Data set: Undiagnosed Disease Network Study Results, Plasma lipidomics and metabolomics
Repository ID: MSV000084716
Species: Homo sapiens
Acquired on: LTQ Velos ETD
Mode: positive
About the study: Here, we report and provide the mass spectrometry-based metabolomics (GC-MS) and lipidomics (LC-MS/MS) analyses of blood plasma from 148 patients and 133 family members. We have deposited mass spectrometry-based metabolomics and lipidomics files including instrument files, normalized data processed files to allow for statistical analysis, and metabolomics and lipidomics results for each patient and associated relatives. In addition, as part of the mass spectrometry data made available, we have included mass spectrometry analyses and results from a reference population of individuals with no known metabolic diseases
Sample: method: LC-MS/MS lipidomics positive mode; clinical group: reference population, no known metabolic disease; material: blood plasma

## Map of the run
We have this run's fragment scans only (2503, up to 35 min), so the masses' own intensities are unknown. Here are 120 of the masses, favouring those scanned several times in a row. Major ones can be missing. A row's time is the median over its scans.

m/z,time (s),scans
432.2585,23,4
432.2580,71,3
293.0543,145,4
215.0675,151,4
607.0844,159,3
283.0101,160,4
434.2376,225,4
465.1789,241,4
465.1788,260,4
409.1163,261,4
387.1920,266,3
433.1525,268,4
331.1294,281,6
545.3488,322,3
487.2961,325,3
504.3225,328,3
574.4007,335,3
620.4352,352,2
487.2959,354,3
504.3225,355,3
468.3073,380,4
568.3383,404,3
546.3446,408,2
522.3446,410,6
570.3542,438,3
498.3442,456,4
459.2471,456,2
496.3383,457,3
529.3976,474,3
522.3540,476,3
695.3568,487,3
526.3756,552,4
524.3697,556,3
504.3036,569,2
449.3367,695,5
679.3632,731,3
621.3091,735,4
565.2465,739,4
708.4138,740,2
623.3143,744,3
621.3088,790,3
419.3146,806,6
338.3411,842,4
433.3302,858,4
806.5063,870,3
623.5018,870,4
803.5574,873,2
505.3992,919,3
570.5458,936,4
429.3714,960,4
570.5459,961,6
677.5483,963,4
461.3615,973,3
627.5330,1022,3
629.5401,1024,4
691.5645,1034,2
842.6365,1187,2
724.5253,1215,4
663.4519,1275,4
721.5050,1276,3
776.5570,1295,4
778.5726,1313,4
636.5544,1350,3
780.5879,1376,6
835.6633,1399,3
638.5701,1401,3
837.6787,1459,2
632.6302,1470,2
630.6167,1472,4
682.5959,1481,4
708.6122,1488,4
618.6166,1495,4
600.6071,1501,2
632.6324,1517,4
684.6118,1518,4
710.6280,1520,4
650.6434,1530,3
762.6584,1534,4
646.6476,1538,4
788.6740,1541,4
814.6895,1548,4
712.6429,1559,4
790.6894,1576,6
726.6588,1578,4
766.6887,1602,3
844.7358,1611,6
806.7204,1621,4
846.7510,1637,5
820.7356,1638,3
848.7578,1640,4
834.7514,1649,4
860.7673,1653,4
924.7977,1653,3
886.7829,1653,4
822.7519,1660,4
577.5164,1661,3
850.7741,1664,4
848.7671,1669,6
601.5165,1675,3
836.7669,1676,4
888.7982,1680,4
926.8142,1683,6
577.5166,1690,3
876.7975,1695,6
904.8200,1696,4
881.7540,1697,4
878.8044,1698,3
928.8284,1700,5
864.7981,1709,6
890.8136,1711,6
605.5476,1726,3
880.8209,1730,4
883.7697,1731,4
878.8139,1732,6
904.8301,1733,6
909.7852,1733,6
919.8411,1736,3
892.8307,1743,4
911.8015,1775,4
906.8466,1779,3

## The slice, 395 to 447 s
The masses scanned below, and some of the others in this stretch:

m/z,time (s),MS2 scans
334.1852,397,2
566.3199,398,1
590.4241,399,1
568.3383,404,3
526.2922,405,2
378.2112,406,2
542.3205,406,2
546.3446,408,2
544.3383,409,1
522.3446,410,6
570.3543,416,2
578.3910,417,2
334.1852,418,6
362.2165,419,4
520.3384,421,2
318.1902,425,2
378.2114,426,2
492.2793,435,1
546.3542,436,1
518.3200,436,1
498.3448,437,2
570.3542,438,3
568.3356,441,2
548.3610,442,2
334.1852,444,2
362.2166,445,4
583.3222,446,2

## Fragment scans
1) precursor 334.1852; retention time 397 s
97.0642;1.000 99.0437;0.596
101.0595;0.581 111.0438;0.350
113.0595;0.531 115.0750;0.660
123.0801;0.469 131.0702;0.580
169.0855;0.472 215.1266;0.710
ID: Ion formula probably C15H28NO7+. This spectrum alone may not be enough to confirm it. Estimated probability 0.79.
Peaks:
- 97.0642 C6H9O+
- 99.0437 C5H7O2+
- 101.0595 C5H9O2+
- 111.0438 C6H7O2+
- 113.0595 C6H9O2+
- 115.0750 C6H11O2+
- 123.0801 C8H11O+
- 131.0702 C6H11O3+
- 169.0855 C9H13O3+
- 215.1266 C11H19O4+

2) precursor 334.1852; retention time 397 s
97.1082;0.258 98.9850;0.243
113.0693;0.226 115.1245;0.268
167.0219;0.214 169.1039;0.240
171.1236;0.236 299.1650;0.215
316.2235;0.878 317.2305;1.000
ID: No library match. No formula scored well. Low-mass fragments fit 171.1236 C7H15N4O+.

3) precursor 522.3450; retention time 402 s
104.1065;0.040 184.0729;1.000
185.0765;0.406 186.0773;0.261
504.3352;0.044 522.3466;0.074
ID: Tentatively the lipid LPC 18:2 (C26H50NO7P, [M+H]+). The selected precursor is its M+2 isotope peak. Estimated probability 0.55.

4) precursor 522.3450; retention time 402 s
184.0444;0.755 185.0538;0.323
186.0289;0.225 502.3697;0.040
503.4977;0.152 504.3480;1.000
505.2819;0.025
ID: Ion formula probably C26H51NO7P+. The selected precursor is its M+2 isotope peak.

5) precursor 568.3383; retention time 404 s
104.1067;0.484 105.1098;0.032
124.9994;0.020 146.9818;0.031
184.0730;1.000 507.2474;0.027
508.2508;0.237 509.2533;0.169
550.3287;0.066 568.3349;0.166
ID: Tentatively the lipid LPC 22:6 (C30H50NO7P, [M+H]+). Estimated probability 0.56.
Peaks:
- 104.1067 C5H14NO+
- 184.0730 C5H15NO4P+
- 550.3287 C30H49NO6P+
- 568.3349 C30H51NO7P+ precursor

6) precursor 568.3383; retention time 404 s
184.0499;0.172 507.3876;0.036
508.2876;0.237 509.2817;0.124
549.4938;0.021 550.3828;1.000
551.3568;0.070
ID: The ion is C30H51NO7P+. A better scan would help confirm this. Some main peaks are unassigned, so the spectrum may be mixed.

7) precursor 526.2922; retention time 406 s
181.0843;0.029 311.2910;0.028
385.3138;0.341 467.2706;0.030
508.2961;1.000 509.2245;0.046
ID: The ion is C27H45NO7P+. A better scan would help confirm this.

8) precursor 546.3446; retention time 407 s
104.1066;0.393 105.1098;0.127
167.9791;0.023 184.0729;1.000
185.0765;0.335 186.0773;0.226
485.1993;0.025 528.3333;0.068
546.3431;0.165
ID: Ion formula probably C28H51NO7P+. The selected precursor is its M+2 isotope peak. Estimated probability 0.54.

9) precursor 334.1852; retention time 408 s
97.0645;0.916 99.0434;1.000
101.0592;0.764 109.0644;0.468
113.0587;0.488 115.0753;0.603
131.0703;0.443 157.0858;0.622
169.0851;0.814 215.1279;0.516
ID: Ion C15H28NO7+, likely [M+NH4]+ of C15H24O7; structure open. A better scan would help confirm this. Estimated probability 0.71.
Peaks:
- 97.0645 C6H9O+
- 99.0434 C5H7O2+
- 101.0592 C5H9O2+
- 109.0644 C7H9O+
- 113.0587 C6H9O2+
- 115.0753 C6H11O2+
- 131.0703 C6H11O3+
- 157.0858 C8H13O3+
- 169.0851 C9H13O3+
- 215.1279 C11H19O4+

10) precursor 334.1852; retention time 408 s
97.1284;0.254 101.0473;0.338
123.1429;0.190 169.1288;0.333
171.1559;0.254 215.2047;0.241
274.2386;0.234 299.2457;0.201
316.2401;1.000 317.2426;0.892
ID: The ion is C15H28NO7+. A better scan would help confirm this.

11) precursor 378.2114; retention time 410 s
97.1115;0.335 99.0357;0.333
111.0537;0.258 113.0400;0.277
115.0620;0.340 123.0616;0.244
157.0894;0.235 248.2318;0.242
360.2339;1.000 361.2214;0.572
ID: Ion formula probably C17H32NO8+. A better scan would help confirm this.

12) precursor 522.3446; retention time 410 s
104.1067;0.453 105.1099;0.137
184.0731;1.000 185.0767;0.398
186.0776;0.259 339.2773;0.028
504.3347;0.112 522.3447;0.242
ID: Tentatively the lipid LPC 18:2 (C26H50NO7P, [M+H]+). The selected precursor is its M+2 isotope peak. Estimated probability 0.63.

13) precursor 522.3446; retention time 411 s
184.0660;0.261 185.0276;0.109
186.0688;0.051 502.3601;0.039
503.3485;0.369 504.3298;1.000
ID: Ion formula probably C26H51NO7P+. The selected precursor is its M+2 isotope peak.

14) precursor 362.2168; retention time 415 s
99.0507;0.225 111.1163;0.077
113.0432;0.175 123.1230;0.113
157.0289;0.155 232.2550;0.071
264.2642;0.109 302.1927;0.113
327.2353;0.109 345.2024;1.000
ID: The ion is C17H32NO7+. A better scan would help confirm this.

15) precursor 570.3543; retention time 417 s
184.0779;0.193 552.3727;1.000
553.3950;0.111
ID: Ion formula probably C30H53NO7P+. Some main peaks are unassigned, so the spectrum may be mixed.

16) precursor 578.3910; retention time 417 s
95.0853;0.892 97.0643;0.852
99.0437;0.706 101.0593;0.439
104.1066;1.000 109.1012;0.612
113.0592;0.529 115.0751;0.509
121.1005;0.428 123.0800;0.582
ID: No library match. No formula scored well. Low-mass fragments fit 123.0800 C8H11O+, 121.1005 C9H13+, 115.0751 C6H11O2+, 109.1012 C8H13+, 104.1066 C5H14NO+, 101.0593 C5H9O2+, 99.0437 C5H7O2+, 97.0643 C6H9O+, 95.0853 C7H11+.

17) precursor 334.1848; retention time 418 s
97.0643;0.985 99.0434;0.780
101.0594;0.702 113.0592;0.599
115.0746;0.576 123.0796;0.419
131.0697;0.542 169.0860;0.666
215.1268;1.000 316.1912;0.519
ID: Ion C15H28NO7+, likely [M+NH4]+ of C15H24O7; structure open. A better scan would help confirm this. Estimated probability 0.75.
Peaks:
- 97.0643 C6H9O+
- 99.0434 C5H7O2+
- 101.0594 C5H9O2+
- 113.0592 C6H9O2+
- 115.0746 C6H11O2+
- 123.0796 C8H11O+
- 131.0697 C6H11O3+
- 169.0860 C9H13O3+
- 215.1268 C11H19O4+

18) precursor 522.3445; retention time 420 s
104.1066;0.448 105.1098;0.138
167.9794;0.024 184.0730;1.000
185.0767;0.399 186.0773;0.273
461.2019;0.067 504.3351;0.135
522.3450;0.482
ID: Tentatively the lipid LPC 18:2 (C26H50NO7P, [M+H]+). The selected precursor is its M+2 isotope peak. Estimated probability 0.51.

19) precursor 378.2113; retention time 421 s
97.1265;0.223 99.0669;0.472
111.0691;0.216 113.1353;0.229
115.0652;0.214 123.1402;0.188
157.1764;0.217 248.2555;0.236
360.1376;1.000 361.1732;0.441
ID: Ion formula probably C17H32NO8+. A better scan would help confirm this.

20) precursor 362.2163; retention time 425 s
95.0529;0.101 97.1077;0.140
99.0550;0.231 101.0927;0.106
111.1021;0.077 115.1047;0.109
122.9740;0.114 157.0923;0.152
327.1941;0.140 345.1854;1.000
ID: The ion is C17H32NO7+. A better scan would help confirm this.

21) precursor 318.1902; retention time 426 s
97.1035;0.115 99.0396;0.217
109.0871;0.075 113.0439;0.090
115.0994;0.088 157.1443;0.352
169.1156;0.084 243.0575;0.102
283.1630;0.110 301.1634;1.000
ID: Ion C15H28NO6+, likely [M+NH4]+ of C15H24O6; structure open. A better scan would help confirm this. Estimated probability 0.87.
Peaks:
- 301.1634 C15H25O6+

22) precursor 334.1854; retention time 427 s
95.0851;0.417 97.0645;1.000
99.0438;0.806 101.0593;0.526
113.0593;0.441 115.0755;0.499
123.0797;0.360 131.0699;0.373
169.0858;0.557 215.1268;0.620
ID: The ion is C15H28NO7+. A better scan would help confirm this. Estimated probability 0.93.
Peaks:
- 95.0851 C7H11+
- 97.0645 C6H9O+
- 99.0438 C5H7O2+
- 101.0593 C5H9O2+
- 113.0593 C6H9O2+
- 115.0755 C6H11O2+
- 123.0797 C8H11O+
- 131.0699 C6H11O3+
- 169.0858 C9H13O3+
- 215.1268 C11H19O4+

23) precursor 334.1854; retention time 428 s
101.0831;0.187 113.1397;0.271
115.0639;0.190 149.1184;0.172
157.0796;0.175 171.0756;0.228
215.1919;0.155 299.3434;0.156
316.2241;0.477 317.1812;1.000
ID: The ion is C15H28NO7+. A better scan would help confirm this.

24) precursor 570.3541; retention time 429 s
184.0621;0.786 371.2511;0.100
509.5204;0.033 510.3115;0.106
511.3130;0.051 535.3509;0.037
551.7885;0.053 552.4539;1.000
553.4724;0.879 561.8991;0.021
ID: The ion is C30H53NO7P+. A better scan would help confirm this. Some main peaks are unassigned, so the spectrum may be mixed.

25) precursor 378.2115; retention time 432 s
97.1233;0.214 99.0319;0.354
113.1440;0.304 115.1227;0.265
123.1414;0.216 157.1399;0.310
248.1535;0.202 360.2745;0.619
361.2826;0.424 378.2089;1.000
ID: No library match. No formula scored well. Low-mass fragments fit 115.1227 C6H15N2+.

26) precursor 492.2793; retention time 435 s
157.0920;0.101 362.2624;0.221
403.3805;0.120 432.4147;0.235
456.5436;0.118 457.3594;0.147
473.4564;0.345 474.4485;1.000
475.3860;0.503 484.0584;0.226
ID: The ion is C23H42NO10+. A better scan would help confirm this.

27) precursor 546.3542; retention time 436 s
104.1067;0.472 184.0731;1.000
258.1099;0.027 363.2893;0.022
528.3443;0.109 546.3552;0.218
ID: Fragments are those of a lysophosphatidylcholine. Mass fits LPC 20:3, C28H52NO7P, as [M+H]+. The chain is known only by its carbons and double bonds.
Peaks:
- 104.1067 C5H14NO+
- 184.0731 C5H15NO4P+
- 528.3443 C28H51NO6P+
- 546.3552 C28H53NO7P+ precursor

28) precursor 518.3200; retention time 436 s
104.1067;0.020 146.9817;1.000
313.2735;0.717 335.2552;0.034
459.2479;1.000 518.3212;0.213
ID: Tentatively the lipid LPC 16:0 (C24H50NO7P, [M+Na]+). Estimated probability 0.64.
Peaks:
- 146.9817 C2H5NaO4P+
- 313.2735 C19H37O3+
- 459.2479 C21H41NaO7P+
- 518.3212 C24H50NNaO7P+ precursor

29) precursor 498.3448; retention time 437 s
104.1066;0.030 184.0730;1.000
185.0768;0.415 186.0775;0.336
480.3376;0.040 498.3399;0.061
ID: The ion is C24H51NO7P+. Estimated probability 0.91. Likely class: Glycerophospholipids. The selected precursor is its M+2 isotope peak.

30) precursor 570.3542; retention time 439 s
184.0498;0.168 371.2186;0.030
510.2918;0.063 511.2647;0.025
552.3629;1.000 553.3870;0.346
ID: The ion is C30H53NO7P+. A better scan would help confirm this. Some main peaks are unassigned, so the spectrum may be mixed.

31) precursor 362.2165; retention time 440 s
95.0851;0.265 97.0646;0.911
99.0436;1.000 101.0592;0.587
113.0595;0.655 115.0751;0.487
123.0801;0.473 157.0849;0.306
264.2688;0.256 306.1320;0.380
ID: Ion C17H32NO7+, likely [M+NH4]+ of C17H28O7; structure open. Estimated probability 0.77.
Peaks:
- 95.0851 C7H11+
- 97.0646 C6H9O+
- 99.0436 C5H7O2+
- 101.0592 C5H9O2+
- 113.0595 C6H9O2+
- 115.0751 C6H11O2+
- 123.0801 C8H11O+
- 157.0849 C8H13O3+

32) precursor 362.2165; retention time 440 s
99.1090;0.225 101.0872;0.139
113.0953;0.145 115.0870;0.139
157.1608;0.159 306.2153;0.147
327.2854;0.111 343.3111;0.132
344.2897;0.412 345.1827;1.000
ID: The ion is C17H32NO7+. A better scan would help confirm this.

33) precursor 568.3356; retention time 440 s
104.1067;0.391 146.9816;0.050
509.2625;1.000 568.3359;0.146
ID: Elutes with scan 27, and the two masses fit one molecule, C28H52NO7P, as [M+H]+ there and [M+Na]+ here. That would make the ion C28H52NNaO7P+.
Peaks:
- 104.1067 C5H14NO+
- 146.9816 C2H5NaO4P+
- 509.2625 C25H43NaO7P+
- 568.3359 C28H52NNaO7P+ precursor

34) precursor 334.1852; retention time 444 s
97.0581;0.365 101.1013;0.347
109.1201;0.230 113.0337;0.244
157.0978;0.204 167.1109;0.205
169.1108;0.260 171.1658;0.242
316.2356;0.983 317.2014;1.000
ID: The ion is C15H28NO7+. A better scan would help confirm this.

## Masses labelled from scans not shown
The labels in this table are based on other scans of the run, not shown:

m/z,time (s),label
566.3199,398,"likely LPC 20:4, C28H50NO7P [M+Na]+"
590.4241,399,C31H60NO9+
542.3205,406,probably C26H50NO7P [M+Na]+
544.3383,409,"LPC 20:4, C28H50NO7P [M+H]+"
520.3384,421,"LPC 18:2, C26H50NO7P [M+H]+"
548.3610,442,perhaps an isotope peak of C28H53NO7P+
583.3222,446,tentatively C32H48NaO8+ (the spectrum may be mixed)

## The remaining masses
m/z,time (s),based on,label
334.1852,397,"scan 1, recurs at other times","tentatively C15H28NO7+ (perhaps background, or a peak's tail)"
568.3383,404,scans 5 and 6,"tentatively LPC 22:6, C30H50NO7P [M+H]+"
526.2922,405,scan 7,probably C27H45NO7P+
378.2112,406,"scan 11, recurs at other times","tentatively C17H32NO8+ (perhaps background, or a peak's tail)"
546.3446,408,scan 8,perhaps an isotope peak of C28H51NO7P+
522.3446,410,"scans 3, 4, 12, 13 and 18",perhaps an isotope peak of C26H51NO7P+
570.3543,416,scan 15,tentatively C30H53NO7P+ (the spectrum may be mixed)
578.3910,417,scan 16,unlabelled
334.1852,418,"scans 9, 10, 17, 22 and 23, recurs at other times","probably C15H24O7 [M+NH4]+ (perhaps background, or a peak's tail)"
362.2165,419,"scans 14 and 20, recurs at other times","probably C17H32NO7+ (perhaps background, or a peak's tail)"
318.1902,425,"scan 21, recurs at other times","probably C15H24O6 [M+NH4]+ (perhaps background, or a peak's tail)"
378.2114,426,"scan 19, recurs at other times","tentatively C17H32NO8+ (perhaps background, or a peak's tail)"
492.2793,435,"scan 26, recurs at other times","probably C23H42NO10+ (perhaps background, or a peak's tail)"
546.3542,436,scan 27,"LPC 20:3, C28H52NO7P [M+H]+"
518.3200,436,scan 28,"tentatively LPC 16:0, C24H50NO7P [M+Na]+"
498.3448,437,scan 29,perhaps an isotope peak of C24H51NO7P+
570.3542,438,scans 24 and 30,probably C30H53NO7P+ (the spectrum may be mixed)
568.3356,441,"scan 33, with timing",probably [M+Na]+ of the molecule that gives 546.3542 (LPC 20:3)
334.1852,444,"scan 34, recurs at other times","probably C15H28NO7+ (perhaps background, or a peak's tail)"
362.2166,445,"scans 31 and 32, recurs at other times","probably C17H28O7 [M+NH4]+ (perhaps background, or a peak's tail)"

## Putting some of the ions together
- At 436 s, 2 masses probably come from one molecule, LPC 20:3 (C28H52NO7P): 546.3542 [M+H]+ and 568.3356 [M+Na]+.